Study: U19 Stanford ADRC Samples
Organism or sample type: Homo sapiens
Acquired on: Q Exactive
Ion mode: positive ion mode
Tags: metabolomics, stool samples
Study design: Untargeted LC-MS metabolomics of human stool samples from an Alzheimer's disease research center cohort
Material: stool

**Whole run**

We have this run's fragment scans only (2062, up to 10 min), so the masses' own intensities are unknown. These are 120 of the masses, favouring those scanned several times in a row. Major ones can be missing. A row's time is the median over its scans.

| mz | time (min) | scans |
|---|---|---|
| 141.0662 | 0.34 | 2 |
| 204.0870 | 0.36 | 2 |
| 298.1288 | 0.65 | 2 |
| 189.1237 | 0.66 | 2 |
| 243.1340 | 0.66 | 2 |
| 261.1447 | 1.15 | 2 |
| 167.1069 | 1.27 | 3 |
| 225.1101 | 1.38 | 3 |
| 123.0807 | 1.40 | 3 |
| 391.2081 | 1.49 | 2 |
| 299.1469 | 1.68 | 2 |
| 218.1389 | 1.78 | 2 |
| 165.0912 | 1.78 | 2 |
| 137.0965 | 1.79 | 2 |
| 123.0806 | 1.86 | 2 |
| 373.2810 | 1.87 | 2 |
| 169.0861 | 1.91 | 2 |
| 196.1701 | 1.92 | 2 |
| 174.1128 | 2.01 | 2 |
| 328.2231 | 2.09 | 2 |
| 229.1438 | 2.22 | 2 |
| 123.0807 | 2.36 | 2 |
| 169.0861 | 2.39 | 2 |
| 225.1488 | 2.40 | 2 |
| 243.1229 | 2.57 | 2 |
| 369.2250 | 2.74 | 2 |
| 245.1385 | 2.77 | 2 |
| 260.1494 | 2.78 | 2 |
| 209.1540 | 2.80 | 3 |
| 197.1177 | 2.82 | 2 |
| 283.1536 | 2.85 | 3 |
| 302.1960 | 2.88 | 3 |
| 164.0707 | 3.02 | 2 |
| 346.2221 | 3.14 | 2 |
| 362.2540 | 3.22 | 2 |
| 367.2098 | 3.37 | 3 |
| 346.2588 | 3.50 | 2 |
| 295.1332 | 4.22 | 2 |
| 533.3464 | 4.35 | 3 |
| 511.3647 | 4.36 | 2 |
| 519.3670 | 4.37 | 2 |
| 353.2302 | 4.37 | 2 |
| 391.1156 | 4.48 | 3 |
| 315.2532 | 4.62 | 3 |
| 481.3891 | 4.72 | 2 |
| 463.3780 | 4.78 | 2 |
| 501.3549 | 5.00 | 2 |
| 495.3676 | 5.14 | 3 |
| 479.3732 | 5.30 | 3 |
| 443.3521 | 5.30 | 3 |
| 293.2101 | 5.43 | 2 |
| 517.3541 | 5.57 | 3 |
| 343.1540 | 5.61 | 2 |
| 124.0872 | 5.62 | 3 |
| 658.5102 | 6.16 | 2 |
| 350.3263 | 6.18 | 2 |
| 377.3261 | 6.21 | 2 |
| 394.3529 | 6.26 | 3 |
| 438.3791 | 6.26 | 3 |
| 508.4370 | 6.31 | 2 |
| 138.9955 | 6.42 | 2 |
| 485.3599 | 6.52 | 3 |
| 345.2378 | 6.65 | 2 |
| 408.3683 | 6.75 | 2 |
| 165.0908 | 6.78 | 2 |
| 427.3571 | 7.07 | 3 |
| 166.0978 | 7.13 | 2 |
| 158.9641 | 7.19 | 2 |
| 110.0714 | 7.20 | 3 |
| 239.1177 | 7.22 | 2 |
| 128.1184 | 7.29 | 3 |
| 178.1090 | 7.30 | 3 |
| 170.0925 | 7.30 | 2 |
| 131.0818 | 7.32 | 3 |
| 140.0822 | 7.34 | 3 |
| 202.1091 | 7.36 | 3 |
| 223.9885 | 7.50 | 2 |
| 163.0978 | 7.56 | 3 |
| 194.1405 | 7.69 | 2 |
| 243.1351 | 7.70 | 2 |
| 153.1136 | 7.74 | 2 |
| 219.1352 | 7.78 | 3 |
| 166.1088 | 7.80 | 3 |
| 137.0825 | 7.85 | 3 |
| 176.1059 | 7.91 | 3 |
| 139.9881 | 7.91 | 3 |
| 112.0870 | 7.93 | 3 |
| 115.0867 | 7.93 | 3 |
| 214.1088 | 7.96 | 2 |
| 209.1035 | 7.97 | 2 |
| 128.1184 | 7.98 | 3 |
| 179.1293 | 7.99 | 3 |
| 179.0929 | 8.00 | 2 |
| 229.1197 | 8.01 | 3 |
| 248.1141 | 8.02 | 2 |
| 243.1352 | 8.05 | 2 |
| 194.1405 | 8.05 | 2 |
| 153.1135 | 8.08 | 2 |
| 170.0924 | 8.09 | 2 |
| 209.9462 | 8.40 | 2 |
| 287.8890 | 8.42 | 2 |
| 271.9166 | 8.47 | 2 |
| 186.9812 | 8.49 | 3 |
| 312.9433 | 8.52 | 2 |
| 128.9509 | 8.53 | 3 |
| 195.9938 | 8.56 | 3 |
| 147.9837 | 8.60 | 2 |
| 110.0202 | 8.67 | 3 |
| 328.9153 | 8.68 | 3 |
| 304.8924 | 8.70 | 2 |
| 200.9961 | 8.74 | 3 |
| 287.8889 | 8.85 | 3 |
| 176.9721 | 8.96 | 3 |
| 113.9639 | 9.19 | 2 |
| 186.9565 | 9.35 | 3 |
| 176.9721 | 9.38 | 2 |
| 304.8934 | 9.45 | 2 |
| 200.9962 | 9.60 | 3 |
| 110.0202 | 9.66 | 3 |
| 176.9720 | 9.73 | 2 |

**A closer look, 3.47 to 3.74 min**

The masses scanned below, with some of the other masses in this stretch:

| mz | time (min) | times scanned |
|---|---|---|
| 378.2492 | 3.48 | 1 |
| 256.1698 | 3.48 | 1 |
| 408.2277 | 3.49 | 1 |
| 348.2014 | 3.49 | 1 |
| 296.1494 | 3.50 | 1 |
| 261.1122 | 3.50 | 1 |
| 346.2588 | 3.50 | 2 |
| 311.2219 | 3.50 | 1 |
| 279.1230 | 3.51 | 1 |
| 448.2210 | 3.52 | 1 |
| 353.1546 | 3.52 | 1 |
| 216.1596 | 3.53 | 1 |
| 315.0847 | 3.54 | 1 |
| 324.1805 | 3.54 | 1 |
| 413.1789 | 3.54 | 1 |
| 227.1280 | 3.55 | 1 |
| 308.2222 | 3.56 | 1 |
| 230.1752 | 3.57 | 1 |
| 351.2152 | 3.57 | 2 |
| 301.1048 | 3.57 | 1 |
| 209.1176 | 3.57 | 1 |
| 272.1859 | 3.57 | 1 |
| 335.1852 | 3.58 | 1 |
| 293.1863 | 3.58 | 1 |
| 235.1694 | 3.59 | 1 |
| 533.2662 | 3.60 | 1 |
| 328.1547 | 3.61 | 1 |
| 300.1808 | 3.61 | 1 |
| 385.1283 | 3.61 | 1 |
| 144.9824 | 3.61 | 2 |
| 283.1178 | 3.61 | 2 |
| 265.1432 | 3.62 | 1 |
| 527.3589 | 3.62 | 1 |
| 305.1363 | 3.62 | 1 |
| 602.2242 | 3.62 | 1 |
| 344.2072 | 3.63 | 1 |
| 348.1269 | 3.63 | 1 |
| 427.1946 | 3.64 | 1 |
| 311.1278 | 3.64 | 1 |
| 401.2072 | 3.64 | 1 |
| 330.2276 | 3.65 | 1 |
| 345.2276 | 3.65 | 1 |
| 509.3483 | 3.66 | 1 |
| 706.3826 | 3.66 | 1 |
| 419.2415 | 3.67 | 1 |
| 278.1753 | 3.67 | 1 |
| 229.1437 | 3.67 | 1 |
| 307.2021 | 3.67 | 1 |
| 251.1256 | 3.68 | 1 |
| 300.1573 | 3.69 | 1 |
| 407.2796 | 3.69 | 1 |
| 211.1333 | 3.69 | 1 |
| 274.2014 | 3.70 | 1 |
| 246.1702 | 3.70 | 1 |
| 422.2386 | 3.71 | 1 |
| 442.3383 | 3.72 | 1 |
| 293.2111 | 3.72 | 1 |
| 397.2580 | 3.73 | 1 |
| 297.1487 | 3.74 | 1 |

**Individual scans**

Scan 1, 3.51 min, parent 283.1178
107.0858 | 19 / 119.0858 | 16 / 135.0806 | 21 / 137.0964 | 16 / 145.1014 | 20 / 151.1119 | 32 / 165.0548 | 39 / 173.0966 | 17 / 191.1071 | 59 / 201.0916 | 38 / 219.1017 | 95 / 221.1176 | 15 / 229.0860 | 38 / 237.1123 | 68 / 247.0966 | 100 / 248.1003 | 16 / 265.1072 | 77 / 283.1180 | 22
Ion C14H19O6+, likely [M+H]+ of C14H18O6; structure open.
Peak formulas, by exact mass: 107.0858 C8H11+ (loss of C6H8O6); 119.0858 C9H11+ (loss of C5H8O6); 135.0806 C9H11O+ (loss of C5H8O5); 137.0964 C9H13O+ (loss of C5H6O5); 145.1014 C11H13+ (loss of C3H6O6); 151.1119 C10H15O+ (loss of C4H4O5); 165.0548 C9H9O3+ (loss of C5H10O3); 173.0966 C12H13O+ (loss of C2H6O5); 191.1071 C12H15O2+ (loss of C2H4O4); 201.0916 C13H13O2+; 219.1017 C13H15O3+ (loss of CH2O2 + H2O); 221.1176 C13H17O3+ (loss of CH2O3); 229.0860 C14H13O3+ (loss of 3 H2O); 237.1123 C13H17O4+ (loss of CH2O2); 247.0966 C14H15O4+ (loss of 2 H2O); 265.1072 C14H17O5+ (loss of H2O); 283.1180 precursor

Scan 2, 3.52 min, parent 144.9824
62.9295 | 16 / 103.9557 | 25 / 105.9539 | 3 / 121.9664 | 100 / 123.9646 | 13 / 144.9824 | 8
Likely inorganic or metal-containing ion.

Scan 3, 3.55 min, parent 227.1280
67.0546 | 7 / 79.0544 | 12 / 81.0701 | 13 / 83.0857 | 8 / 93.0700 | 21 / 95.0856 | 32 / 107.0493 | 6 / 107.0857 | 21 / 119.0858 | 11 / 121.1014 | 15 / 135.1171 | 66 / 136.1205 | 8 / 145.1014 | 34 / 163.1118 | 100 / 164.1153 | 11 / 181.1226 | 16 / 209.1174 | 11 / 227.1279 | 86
Ion C12H19O4+, likely [M+H]+ of C12H18O4; structure open.
Peak formulas, by exact mass: 67.0546 C5H7+ (loss of C7H12O4); 79.0544 C6H7+ (loss of C6H12O4); 81.0701 C6H9+ (loss of C6H10O4); 83.0857 C6H11+ (loss of C6H8O4); 93.0700 C7H9+ (loss of C5H10O4); 95.0856 C7H11+ (loss of C5H8O4); 107.0493 C7H7O+ (loss of C5H12O3); 107.0857 C8H11+ (loss of C4H8O4); 119.0858 C9H11+ (loss of C3H8O4); 121.1014 C9H13+ (loss of C3H6O4); 135.1171 C10H15+ (loss of C2H4O4); 145.1014 C11H13+; 163.1118 C11H15O+ (loss of CH2O2 + H2O); 181.1226 C11H17O2+ (loss of CH2O2); 209.1174 C12H17O3+ (loss of H2O); 227.1279 precursor

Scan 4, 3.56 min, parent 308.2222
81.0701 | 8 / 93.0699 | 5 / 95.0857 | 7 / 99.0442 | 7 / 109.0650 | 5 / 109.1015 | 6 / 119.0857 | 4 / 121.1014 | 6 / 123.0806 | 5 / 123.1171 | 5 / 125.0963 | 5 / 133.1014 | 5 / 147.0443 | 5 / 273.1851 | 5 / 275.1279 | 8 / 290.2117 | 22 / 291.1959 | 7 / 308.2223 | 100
The ion is C18H30NO3+.
Peak formulas, by exact mass: 81.0701 C6H9+; 93.0699 C7H9+; 95.0857 C7H11+; 99.0442 C5H7O2+; 109.0650 C7H9O+ (loss of C11H21NO2); 109.1015 C8H13+ (loss of C10H17NO3); 119.0857 C9H11+ (loss of C9H19NO3); 121.1014 C9H13+ (loss of C9H17NO3); 123.0806 C8H11O+ (loss of C10H19NO2); 123.1171 C9H15+ (loss of C9H15NO3); 125.0963 C8H13O+ (loss of C10H17NO2); 133.1014 C10H13+ (loss of C8H17NO3); 147.0443 C9H7O2+; 273.1851 C18H25O2+ (loss of H2O + NH3); 290.2117 C18H28NO2+ (loss of H2O); 291.1959 C18H27O3+ (loss of NH3); 308.2223 precursor

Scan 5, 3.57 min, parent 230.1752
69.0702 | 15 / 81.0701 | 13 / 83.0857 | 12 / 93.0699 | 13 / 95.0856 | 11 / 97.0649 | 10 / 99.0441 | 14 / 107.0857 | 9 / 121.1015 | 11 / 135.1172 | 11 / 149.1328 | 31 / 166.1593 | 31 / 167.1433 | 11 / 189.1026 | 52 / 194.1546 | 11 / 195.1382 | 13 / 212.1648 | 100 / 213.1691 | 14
Ion C12H24NO3+, likely [M+H]+ of C12H23NO3; structure open. Class: Fatty Acyls.
Peak formulas, by exact mass: 69.0702 C5H9+ (loss of C7H15NO3); 81.0701 C6H9+ (loss of C6H15NO3); 83.0857 C6H11+ (loss of C6H13NO3); 93.0699 C7H9+; 95.0856 C7H11+ (loss of C5H13NO3); 97.0649 C6H9O+ (loss of C6H15NO2); 99.0441 C5H7O2+ (loss of C7H17NO); 107.0857 C8H11+; 121.1015 C9H13+; 135.1172 C10H15+; 149.1328 C11H17+; 166.1593 C11H20N+ (loss of CH2O2 + H2O); 167.1433 C11H19O+ (loss of CH5NO2); 194.1546 C12H20NO+ (loss of 2 H2O); 195.1382 C12H19O2+ (loss of H2O + NH3); 212.1648 C12H22NO2+ (loss of H2O)
Candidates for C12H23NO3 [M+H]+, with the chance of each: 12-amino-12-oxododecanoic acid, NC(=O)CCCCCCCCCCC(=O)O (in silico) (21%); other (79%)

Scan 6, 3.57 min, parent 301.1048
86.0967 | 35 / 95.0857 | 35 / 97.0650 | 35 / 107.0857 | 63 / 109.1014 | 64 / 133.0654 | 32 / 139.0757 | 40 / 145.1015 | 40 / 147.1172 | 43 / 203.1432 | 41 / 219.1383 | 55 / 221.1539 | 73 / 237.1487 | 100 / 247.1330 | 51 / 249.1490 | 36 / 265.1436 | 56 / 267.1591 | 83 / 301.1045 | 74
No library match. No confident formula. Small ions: 147.1172 C11H15+, 145.1015 C11H13+, 139.0757 C8H11O2+, 109.1014 C8H13+, 107.0857 C8H11+, 97.0650 C6H9O+, 95.0857 C7H11+, 86.0967 C5H12N+.

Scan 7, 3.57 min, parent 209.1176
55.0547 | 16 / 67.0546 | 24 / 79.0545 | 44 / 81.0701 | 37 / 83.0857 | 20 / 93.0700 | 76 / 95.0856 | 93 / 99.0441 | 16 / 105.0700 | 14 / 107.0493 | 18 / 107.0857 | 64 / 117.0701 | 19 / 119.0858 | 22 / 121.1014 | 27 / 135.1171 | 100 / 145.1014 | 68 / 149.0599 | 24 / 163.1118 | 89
Comes out with scan 3, and the two masses fit one molecule, C12H18O4, as [M+H]+ there and [M+H-H2O]+ here. The ion is then C12H17O3+.
Peak formulas, by exact mass: 55.0547 C4H7+ (loss of C8H10O3); 67.0546 C5H7+ (loss of C7H10O3); 79.0545 C6H7+ (loss of C6H10O3); 81.0701 C6H9+ (loss of C6H8O3); 83.0857 C6H11+ (loss of C6H6O3); 93.0700 C7H9+ (loss of C5H8O3); 95.0856 C7H11+ (loss of C5H6O3); 99.0441 C5H7O2+ (loss of C7H10O); 105.0700 C8H9+ (loss of C4H8O3); 107.0493 C7H7O+ (loss of C5H10O2); 107.0857 C8H11+ (loss of C4H6O3); 117.0701 C9H9+ (loss of C3H8O3); 119.0858 C9H11+ (loss of C3H6O3); 121.1014 C9H13+ (loss of C3H4O3); 135.1171 C10H15+ (loss of C2H2O3); 145.1014 C11H13+ (loss of CH2O2 + H2O); 149.0599 C9H9O2+ (loss of C3H8O); 163.1118 C11H15O+ (loss of CH2O2)

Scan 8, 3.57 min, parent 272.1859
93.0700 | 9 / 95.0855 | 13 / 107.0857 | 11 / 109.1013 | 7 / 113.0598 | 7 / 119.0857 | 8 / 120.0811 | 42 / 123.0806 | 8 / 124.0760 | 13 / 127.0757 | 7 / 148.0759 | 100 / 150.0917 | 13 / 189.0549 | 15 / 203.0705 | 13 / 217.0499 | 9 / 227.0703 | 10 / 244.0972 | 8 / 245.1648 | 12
The ion is C14H26NO4+.
Peak formulas, by exact mass: 93.0700 C7H9+ (loss of C7H17NO4); 95.0855 C7H11+ (loss of C7H15NO4); 107.0857 C8H11+ (loss of C6H15NO4); 109.1013 C8H13+ (loss of C6H13NO4); 113.0598 C6H9O2+ (loss of C8H17NO2); 119.0857 C9H11+; 123.0806 C8H11O+ (loss of C6H15NO3); 127.0757 C7H11O2+ (loss of C7H15NO2)

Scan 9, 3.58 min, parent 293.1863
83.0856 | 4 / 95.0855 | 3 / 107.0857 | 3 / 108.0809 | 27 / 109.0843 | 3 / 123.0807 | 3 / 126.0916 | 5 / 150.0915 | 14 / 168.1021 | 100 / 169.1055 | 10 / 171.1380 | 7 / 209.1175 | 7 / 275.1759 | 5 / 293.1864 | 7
The ion is C16H25N2O3+. A better scan would help confirm this.
Peak formulas, by exact mass: 108.0809 C7H10N+ (loss of C9H15NO3); 126.0916 C7H12NO+ (loss of C9H13NO2); 150.0915 C9H12NO+ (loss of C7H13NO2); 168.1021 C9H14NO2+ (loss of C7H11NO); 171.1380 C10H19O2+ (loss of C6H6N2O); 209.1175 C12H17O3+ (loss of C4H8N2); 275.1759 C16H23N2O2+ (loss of H2O); 293.1864 precursor

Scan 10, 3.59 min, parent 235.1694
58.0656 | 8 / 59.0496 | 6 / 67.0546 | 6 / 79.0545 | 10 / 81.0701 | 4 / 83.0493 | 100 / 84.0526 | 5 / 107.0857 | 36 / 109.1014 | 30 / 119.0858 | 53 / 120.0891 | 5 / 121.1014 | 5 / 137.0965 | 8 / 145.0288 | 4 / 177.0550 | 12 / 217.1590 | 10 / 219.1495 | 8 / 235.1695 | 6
The ion is C15H23O2+. Class: Prenol lipids.
Peak formulas, by exact mass: 59.0496 C3H7O+ (loss of C12H16O); 67.0546 C5H7+ (loss of C10H16O2); 79.0545 C6H7+ (loss of C9H16O2); 81.0701 C6H9+ (loss of C9H14O2); 83.0493 C5H7O+ (loss of C10H16O); 107.0857 C8H11+ (loss of C7H12O2); 109.1014 C8H13+ (loss of C7H10O2); 119.0858 C9H11+ (loss of C6H12O2); 121.1014 C9H13+ (loss of C6H10O2); 137.0965 C9H13O+ (loss of C6H10O); 217.1590 C15H21O+ (loss of H2O); 235.1695 precursor

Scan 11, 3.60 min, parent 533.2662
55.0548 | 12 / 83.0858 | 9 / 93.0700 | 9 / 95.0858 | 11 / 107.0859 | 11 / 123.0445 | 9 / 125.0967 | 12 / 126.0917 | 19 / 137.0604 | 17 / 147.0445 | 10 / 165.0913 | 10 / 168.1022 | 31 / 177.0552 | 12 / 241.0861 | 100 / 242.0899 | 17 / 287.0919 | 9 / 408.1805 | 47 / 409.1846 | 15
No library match. No confident formula. Small ions: 168.1022 C9H14NO2+, 165.0913 C10H13O2+, 137.0604 C8H9O2+, 126.0917 C7H12NO+, 125.0967 C8H13O+, 123.0445 C7H7O2+, 107.0859 C8H11+, 95.0858 C7H11+, 93.0700 C7H9+, 83.0858 C6H11+, 55.0548 C4H7+.

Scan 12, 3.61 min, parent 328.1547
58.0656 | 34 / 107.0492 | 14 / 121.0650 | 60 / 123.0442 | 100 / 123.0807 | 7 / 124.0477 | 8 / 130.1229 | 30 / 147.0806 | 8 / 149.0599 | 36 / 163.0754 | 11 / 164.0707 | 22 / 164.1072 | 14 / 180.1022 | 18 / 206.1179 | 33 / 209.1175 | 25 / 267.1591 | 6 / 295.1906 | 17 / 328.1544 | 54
Ion C19H22NO4+, likely [M+H]+ of C19H21NO4; structure open.
Peak formulas, by exact mass: 58.0656 C3H8N+; 107.0492 C7H7O+; 121.0650 C8H9O+; 123.0442 C7H7O2+; 123.0807 C8H11O+; 130.1229 C7H16NO+ (loss of C12H6O3); 147.0806 C10H11O+ (loss of C9H11NO3); 149.0599 C9H9O2+ (loss of C10H13NO2); 163.0754 C10H11O2+ (loss of C9H11NO2); 164.0707 C9H10NO2+ (loss of C10H12O2); 164.1072 C10H14NO+ (loss of C9H8O3); 180.1022 C10H14NO2+ (loss of C9H8O2); 206.1179 C12H16NO2+ (loss of C7H6O2); 209.1175 C12H17O3+ (loss of C7H5NO); 328.1544 precursor

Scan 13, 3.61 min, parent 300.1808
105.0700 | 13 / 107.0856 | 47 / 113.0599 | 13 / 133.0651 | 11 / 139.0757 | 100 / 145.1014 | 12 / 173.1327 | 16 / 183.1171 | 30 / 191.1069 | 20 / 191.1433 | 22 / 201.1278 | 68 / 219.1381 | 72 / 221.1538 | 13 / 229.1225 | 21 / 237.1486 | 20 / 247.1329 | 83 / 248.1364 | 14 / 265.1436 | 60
Ion C15H26NO5+, likely [M+NH4]+ of C15H22O5; structure open.
Peak formulas, by exact mass: 105.0700 C8H9+ (loss of C7H17NO5); 107.0856 C8H11+ (loss of C7H15NO5); 113.0599 C6H9O2+ (loss of C9H17NO3); 133.0651 C9H9O+; 139.0757 C8H11O2+ (loss of C7H15NO3); 145.1014 C11H13+; 173.1327 C13H17+; 183.1171 C14H15+; 191.1069 C12H15O2+; 191.1433 C13H19O+ (loss of C2H7NO4); 201.1278 C14H17O+; 219.1381 C14H19O2+; 221.1538 C14H21O2+ (loss of CH5NO3); 229.1225 C15H17O2+; 237.1486 C14H21O3+ (loss of CH5NO2); 247.1329 C15H19O3+ (loss of 2 H2O + NH3); 265.1436 C15H21O4+ (loss of H2O + NH3)

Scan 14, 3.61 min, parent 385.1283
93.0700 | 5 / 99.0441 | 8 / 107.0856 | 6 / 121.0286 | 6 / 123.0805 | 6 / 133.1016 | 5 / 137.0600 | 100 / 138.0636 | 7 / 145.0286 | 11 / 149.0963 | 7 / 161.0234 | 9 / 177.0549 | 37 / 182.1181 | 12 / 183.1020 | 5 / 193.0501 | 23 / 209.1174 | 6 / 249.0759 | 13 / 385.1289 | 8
The ion is C21H21O7+.
Peak formulas, by exact mass: 93.0700 C7H9+; 99.0441 C5H7O2+; 107.0856 C8H11+; 121.0286 C7H5O2+; 123.0805 C8H11O+; 133.1016 C10H13+; 137.0600 C8H9O2+; 145.0286 C9H5O2+; 149.0963 C10H13O+; 161.0234 C9H5O3+; 177.0549 C10H9O3+; 183.1020 C10H15O3+; 193.0501 C10H9O4+ (loss of C11H12O3); 249.0759 C13H13O5+ (loss of C8H8O2); 385.1289 precursor

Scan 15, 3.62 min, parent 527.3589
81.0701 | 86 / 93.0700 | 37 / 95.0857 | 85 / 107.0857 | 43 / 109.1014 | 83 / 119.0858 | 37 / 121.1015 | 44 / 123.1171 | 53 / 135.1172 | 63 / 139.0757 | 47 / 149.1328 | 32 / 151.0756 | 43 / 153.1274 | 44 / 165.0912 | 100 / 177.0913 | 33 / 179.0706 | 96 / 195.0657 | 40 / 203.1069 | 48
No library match. No confident formula. Small ions: 153.1274 C10H17O+, 151.0756 C9H11O2+, 149.1328 C11H17+, 139.0757 C8H11O2+, 135.1172 C10H15+, 123.1171 C9H15+, 121.1015 C9H13+, 119.0858 C9H11+, 109.1014 C8H13+, 107.0857 C8H11+, 95.0857 C7H11+, 93.0700 C7H9+, 81.0701 C6H9+.

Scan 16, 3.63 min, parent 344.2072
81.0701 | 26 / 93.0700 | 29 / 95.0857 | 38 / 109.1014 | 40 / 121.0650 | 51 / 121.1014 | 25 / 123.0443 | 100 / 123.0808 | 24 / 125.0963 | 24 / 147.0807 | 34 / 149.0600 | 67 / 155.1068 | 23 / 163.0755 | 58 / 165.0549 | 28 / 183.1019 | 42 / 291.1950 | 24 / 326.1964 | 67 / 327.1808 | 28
The ion is C17H30NO6+.
Peak formulas, by exact mass: 81.0701 C6H9+; 93.0700 C7H9+; 95.0857 C7H11+; 109.1014 C8H13+; 121.0650 C8H9O+; 121.1014 C9H13+; 123.0443 C7H7O2+; 123.0808 C8H11O+; 125.0963 C8H13O+; 147.0807 C10H11O+; 149.0600 C9H9O2+; 155.1068 C9H15O2+ (loss of C8H15NO4); 163.0755 C10H11O2+; 165.0549 C9H9O3+; 183.1019 C10H15O3+ (loss of C7H15NO3); 326.1964 C17H28NO5+ (loss of H2O); 327.1808 C17H27O6+ (loss of NH3)

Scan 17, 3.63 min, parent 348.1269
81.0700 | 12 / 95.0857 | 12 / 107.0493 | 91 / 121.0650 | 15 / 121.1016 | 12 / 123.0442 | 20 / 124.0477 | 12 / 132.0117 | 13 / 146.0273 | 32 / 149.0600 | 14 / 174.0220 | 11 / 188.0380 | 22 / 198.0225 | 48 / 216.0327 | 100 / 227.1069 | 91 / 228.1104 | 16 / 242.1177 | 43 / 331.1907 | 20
Ion formula probably C18H22NO4S+.
Peak formulas, by exact mass: 81.0700 C6H9+; 95.0857 C7H11+; 107.0493 C7H7O+; 121.0650 C8H9O+; 121.1016 C9H13+; 123.0442 C7H7O2+; 132.0117 C4H6NO2S+; 146.0273 C5H8NO2S+; 149.0600 C9H9O2+ (loss of C9H13NO2S); 174.0220 C6H8NO3S+ (loss of C12H14O); 188.0380 C7H10NO3S+ (loss of C11H12O); 198.0225 C8H8NO3S+ (loss of C10H14O); 216.0327 C8H10NO4S+ (loss of C10H12); 227.1069 C15H15O2+ (loss of C3H7NO2S); 242.1177 C15H16NO2+ (loss of C3H6O2S)

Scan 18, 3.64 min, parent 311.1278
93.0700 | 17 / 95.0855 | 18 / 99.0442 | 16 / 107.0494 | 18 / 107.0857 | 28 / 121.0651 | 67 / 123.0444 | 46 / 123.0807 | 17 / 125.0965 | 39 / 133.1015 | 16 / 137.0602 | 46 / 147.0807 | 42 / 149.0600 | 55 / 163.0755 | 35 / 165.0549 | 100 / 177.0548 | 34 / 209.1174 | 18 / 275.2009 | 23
Ion formula probably C19H19O4+.
Peak formulas, by exact mass: 93.0700 C7H9+; 95.0855 C7H11+; 99.0442 C5H7O2+; 107.0494 C7H7O+; 107.0857 C8H11+; 121.0651 C8H9O+ (loss of C11H10O3); 123.0444 C7H7O2+ (loss of C12H12O2); 123.0807 C8H11O+ (loss of C11H8O3); 125.0965 C8H13O+ (loss of C11H6O3); 133.1015 C10H13+ (loss of C9H6O4); 137.0602 C8H9O2+ (loss of C11H10O2); 147.0807 C10H11O+ (loss of C9H8O3); 149.0600 C9H9O2+ (loss of C10H10O2); 163.0755 C10H11O2+ (loss of C9H8O2); 165.0549 C9H9O3+ (loss of C10H10O); 177.0548 C10H9O3+ (loss of C9H10O)

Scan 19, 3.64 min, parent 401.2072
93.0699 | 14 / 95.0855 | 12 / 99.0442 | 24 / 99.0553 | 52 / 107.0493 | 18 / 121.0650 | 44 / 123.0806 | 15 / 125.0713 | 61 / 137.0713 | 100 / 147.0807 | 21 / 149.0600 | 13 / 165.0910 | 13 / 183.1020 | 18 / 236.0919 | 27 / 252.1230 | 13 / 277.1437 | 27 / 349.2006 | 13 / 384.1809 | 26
Ion C22H29N2O5+, likely [M+H]+ of C22H28N2O5; structure open.
Peak formulas, by exact mass: 93.0699 C7H9+; 95.0855 C7H11+; 99.0442 C5H7O2+; 99.0553 C4H7N2O+; 107.0493 C7H7O+; 121.0650 C8H9O+; 123.0806 C8H11O+; 125.0713 C6H9N2O+; 137.0713 C7H9N2O+; 147.0807 C10H11O+; 149.0600 C9H9O2+; 165.0910 C10H13O2+; 183.1020 C10H15O3+; 236.0919 C12H14NO4+ (loss of C10H15NO); 252.1230 C13H18NO4+ (loss of C9H11NO); 277.1437 C16H21O4+ (loss of C6H8N2O); 384.1809 C22H26NO5+ (loss of NH3)

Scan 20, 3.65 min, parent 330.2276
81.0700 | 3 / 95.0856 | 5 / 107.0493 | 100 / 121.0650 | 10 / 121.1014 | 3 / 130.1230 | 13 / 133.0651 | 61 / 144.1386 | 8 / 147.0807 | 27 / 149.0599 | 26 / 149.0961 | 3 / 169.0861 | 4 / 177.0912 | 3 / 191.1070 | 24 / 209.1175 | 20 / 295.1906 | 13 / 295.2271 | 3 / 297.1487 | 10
Ion C17H32NO5+, likely [M+NH4]+ of C17H28O5; structure open. A better scan would help confirm this.
Peak formulas, by exact mass: 95.0856 C7H11+; 107.0493 C7H7O+; 121.0650 C8H9O+; 133.0651 C9H9O+; 147.0807 C10H11O+; 149.0599 C9H9O2+; 295.1906 C17H27O4+ (loss of H2O + NH3)

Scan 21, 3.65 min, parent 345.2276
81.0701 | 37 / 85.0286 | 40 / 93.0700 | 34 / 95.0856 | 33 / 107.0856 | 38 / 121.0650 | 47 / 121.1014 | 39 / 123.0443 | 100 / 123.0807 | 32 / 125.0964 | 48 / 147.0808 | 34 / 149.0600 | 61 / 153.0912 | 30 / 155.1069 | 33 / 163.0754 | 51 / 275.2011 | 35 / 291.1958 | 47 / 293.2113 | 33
Ion formula probably C18H33O6+.
Peak formulas, by exact mass: 81.0701 C6H9+; 85.0286 C4H5O2+; 93.0700 C7H9+; 95.0856 C7H11+; 107.0856 C8H11+; 121.0650 C8H9O+; 121.1014 C9H13+; 123.0443 C7H7O2+; 123.0807 C8H11O+; 125.0964 C8H13O+; 147.0808 C10H11O+; 149.0600 C9H9O2+; 153.0912 C9H13O2+ (loss of C9H20O4); 155.1069 C9H15O2+ (loss of C9H18O4); 163.0754 C10H11O2+; 291.1958 C18H27O3+ (loss of 3 H2O)

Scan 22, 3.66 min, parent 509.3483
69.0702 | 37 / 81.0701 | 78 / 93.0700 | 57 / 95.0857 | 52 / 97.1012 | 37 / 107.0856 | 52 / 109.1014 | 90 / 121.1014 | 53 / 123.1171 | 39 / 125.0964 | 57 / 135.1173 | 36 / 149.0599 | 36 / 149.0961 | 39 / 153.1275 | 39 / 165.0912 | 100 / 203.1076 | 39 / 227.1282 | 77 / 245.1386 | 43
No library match. Tentative formulas, best first: C29H49O7+ 0.64. Assuming C29H49O7+: fragment formulas: 245.1386 C12H21O5+, 227.1282 C12H19O4+, 203.1076 C13H15O2+, 165.0912 C10H13O2+, 153.1275 C10H17O+, 149.0961 C10H13O+, 149.0599 C9H9O2+, 135.1173 C10H15+, 125.0964 C8H13O+, 123.1171 C9H15+, 121.1014 C9H13+, 109.1014 C8H13+, 107.0856 C8H11+, 97.1012 C7H13+, 95.0857 C7H11+, 93.0700 C7H9+, 81.0701 C6H9+, 69.0702 C5H9+.

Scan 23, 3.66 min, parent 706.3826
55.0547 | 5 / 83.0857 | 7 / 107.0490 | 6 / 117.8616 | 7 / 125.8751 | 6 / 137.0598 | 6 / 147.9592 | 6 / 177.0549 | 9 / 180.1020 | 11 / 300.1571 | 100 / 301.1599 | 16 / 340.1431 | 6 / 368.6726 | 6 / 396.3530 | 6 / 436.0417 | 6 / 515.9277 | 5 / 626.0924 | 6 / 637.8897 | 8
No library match. No confident formula. Small ions: 107.0490 C7H7O+, 83.0857 C6H11+, 55.0547 C4H7+.

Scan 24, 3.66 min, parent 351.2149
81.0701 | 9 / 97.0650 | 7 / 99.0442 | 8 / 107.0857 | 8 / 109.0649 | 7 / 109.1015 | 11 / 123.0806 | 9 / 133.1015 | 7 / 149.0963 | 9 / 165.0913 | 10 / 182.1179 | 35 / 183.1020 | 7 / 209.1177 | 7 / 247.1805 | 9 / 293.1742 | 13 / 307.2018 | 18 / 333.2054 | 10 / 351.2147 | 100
Ion C18H32NaO5+, likely [M+Na]+ of C18H32O5; structure open. A better scan would help confirm this.
Peak formulas, by exact mass: 81.0701 C6H9+; 97.0650 C6H9O+; 99.0442 C5H7O2+; 107.0857 C8H11+; 109.0649 C7H9O+; 109.1015 C8H13+; 123.0806 C8H11O+; 133.1015 C10H13+; 149.0963 C10H13O+; 165.0913 C10H13O2+; 183.1020 C10H15O3+ (loss of C8H17NaO2); 209.1177 C12H17O3+; 351.2147 precursor

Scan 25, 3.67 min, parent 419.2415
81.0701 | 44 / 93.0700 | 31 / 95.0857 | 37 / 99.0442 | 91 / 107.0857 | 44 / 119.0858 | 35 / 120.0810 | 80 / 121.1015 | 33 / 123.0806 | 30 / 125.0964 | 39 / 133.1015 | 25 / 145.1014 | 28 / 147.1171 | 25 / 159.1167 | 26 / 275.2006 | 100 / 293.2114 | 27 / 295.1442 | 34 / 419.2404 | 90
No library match. No confident formula. Small ions: 159.1167 C12H15+, 147.1171 C11H15+, 145.1014 C11H13+, 133.1015 C10H13+, 125.0964 C8H13O+, 123.0806 C8H11O+, 121.1015 C9H13+, 120.0810 C8H10N+, 119.0858 C9H11+, 107.0857 C8H11+, 99.0442 C5H7O2+, 95.0857 C7H11+, 93.0700 C7H9+, 81.0701 C6H9+.

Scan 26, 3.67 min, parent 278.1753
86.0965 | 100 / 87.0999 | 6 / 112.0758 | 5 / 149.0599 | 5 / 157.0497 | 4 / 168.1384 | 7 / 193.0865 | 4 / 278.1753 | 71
Likely O=C(CCCCc1ccc(O)c(O)c1)N1CCCCC1 (C16H23NO3, [M+H]+). Class: Piperidines.
Peak formulas, by exact mass: 86.0965 C5H12N+ (loss of C11H12O3); 112.0758 C6H10NO+ (loss of C10H14O2); 149.0599 C9H9O2+ (loss of C7H15NO); 168.1384 C10H18NO+ (loss of C6H6O2); 193.0865 C11H13O3+ (loss of C5H11N); 278.1753 precursor
Candidates for C16H23NO3 [M+H]+, with the chance of each: O=C(CCCCc1ccc(O)c(O)c1)N1CCCCC1 (80%); other (20%)

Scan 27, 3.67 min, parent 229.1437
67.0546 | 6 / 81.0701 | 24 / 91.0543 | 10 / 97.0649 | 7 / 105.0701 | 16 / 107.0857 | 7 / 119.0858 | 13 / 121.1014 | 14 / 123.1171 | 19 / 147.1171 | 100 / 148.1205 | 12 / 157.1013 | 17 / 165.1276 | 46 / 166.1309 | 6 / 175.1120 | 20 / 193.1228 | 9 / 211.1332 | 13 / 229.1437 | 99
Level 3: C12H20O4 | [M+H]+ | FA 12:2;O2 or isomer. Only the carbons, unsaturation and extra oxygens of the chain are known. Class: fatty acid.
Peak formulas, by exact mass: 67.0546 C5H7+ (loss of C7H14O4); 81.0701 C6H9+ (loss of C6H12O4); 91.0543 C7H7+; 97.0649 C6H9O+ (loss of C6H12O3); 105.0701 C8H9+; 107.0857 C8H11+ (loss of C4H10O4); 119.0858 C9H11+; 121.1014 C9H13+ (loss of C3H8O4); 123.1171 C9H15+ (loss of C3H6O4); 147.1171 C11H15+; 157.1013 C12H13+; 165.1276 C11H17O+ (loss of CH2O2 + H2O); 175.1120 C12H15O+ (loss of 3 H2O); 193.1228 C12H17O2+ (loss of 2 H2O); 229.1437 precursor

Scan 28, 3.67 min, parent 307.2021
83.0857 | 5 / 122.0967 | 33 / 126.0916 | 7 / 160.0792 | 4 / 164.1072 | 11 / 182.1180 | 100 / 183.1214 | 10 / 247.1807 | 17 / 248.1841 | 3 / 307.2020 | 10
Ion formula probably C17H27N2O3+.
Peak formulas, by exact mass: 83.0857 C6H11+; 122.0967 C8H12N+ (loss of C9H15NO3); 126.0916 C7H12NO+ (loss of C10H15NO2); 164.1072 C10H14NO+ (loss of C7H13NO2); 182.1180 C10H16NO2+ (loss of C7H11NO); 247.1807 C15H23N2O+ (loss of C2H4O2); 307.2020 precursor

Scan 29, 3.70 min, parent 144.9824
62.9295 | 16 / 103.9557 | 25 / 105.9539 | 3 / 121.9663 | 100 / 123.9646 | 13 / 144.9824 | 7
Likely inorganic or metal-containing ion.

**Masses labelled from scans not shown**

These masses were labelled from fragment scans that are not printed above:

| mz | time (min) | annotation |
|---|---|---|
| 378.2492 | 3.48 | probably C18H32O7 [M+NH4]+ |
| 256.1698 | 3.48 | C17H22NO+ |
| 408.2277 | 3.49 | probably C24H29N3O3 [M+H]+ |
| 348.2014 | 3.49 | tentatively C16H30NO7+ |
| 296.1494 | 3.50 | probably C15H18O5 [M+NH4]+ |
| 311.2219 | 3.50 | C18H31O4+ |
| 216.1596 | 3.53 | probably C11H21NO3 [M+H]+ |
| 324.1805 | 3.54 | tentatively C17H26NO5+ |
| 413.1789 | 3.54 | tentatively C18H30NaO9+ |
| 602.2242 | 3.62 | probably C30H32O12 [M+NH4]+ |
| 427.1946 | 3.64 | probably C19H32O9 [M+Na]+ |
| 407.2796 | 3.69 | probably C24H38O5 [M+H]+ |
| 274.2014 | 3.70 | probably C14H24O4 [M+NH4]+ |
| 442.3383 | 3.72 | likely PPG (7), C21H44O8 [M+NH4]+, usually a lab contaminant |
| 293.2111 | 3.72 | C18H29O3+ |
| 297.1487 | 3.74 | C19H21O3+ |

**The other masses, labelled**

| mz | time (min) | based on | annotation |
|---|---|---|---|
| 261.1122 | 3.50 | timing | probably [M+H-H2O]+ of the molecule that gives 296.1494 (C15H18O5) |
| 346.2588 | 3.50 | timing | probably [M+NH4]+ of the molecule that gives 351.2152 (C18H32O5) |
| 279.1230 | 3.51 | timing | probably [M+H]+ of the molecule that gives 296.1494 (C15H18O5) |
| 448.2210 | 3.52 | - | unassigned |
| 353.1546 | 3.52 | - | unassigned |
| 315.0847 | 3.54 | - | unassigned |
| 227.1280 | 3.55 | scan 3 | probably C12H18O4 [M+H]+ |
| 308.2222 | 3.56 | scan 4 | C18H30NO3+ |
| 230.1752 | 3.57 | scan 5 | probably C12H23NO3 [M+H]+ |
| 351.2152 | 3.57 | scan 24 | probably C18H32O5 [M+Na]+ |
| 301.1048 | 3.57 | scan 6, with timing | probably [M+Na]+ of the molecule that gives 296.1494 (C15H18O5) |
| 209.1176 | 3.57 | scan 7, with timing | probably [M+H-H2O]+ of the molecule that gives 227.1280 (C12H18O4) |
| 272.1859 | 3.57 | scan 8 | C14H26NO4+ |
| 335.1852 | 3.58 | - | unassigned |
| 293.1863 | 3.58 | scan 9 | probably C16H25N2O3+ |
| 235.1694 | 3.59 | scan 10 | C15H23O2+ |
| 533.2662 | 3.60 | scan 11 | unassigned |
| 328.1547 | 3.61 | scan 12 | probably C19H21NO4 [M+H]+ |
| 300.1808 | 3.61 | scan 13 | probably C15H22O5 [M+NH4]+ |
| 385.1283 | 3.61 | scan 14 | C21H21O7+ |
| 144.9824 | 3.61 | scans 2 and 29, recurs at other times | probably an inorganic or metal-containing ion (perhaps background, or a peak's tail) |
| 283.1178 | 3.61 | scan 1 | probably C14H18O6 [M+H]+ |
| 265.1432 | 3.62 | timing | probably [M+H-H2O]+ of the molecule that gives 300.1808 (C15H22O5) |
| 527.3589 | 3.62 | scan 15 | unassigned |
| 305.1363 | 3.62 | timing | probably [M+Na]+ of the molecule that gives 300.1808 (C15H22O5) |
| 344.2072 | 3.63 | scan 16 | C17H30NO6+ |
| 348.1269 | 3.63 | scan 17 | tentatively C18H22NO4S+ |
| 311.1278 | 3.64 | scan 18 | tentatively C19H19O4+ |
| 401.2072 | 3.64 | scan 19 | probably C22H28N2O5 [M+H]+ |
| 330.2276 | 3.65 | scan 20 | probably C17H28O5 [M+NH4]+ |
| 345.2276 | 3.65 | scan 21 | tentatively C18H33O6+ |
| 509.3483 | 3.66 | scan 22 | unassigned |
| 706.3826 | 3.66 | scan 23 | unassigned |
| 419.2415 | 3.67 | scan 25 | unassigned |
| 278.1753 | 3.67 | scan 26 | likely O=C(CCCCc1ccc(O)c(O)c1)N1CCCCC1, C16H23NO3 [M+H]+ |
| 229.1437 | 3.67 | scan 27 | tentatively FA 12:2;O2 or an isomer, C12H20O4 [M+H]+ |
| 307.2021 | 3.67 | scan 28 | tentatively C17H27N2O3+ |
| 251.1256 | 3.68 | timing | probably [M+Na]+ of the molecule that gives 229.1437 (tentatively FA 12:2;O2 or an isomer) |
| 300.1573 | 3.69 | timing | probably [M+Na]+ of the molecule that gives 278.1753 (likely O=C(CCCCc1ccc(O)c(O)c1)N1CCCCC1) |
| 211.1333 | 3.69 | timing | probably [M+H-H2O]+ of the molecule that gives 229.1437 (tentatively FA 12:2;O2 or an isomer) |
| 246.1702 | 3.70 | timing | probably [M+NH4]+ of the molecule that gives 229.1437 (tentatively FA 12:2;O2 or an isomer) |
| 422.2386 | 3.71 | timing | probably [M+NH4]+ of the molecule that gives 427.1946 (C19H32O9) |
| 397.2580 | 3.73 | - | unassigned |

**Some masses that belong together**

- At 3.50 min, 4 masses probably come from one molecule, C15H18O5: 296.1494 [M+NH4]+, 279.1230 [M+H]+, 301.1048 [M+Na]+ and 261.1122 [M+H-H2O]+.
- At 3.55 min, 2 masses probably come from one molecule, C12H18O4: 227.1280 [M+H]+ and 209.1176 [M+H-H2O]+.
- At 3.57 min, 2 masses probably come from one molecule, C18H32O5: 351.2152 [M+Na]+ and 346.2588 [M+NH4]+.
- At 3.61 min, 3 masses probably come from one molecule, C15H22O5: 300.1808 [M+NH4]+, 305.1363 [M+Na]+ and 265.1432 [M+H-H2O]+.
- At 3.64 min, 2 masses probably come from one molecule, C19H32O9: 427.1946 [M+Na]+ and 422.2386 [M+NH4]+.
- At 3.67 min, 2 masses probably come from one molecule, likely O=C(CCCCc1ccc(O)c(O)c1)N1CCCCC1 (C16H23NO3): 278.1753 [M+H]+ and 300.1573 [M+Na]+.
- At 3.67 min, 4 masses probably come from one molecule, tentatively FA 12:2;O2 or an isomer (C12H20O4): 229.1437 [M+H]+, 251.1256 [M+Na]+, 246.1702 [M+NH4]+ and 211.1333 [M+H-H2O]+.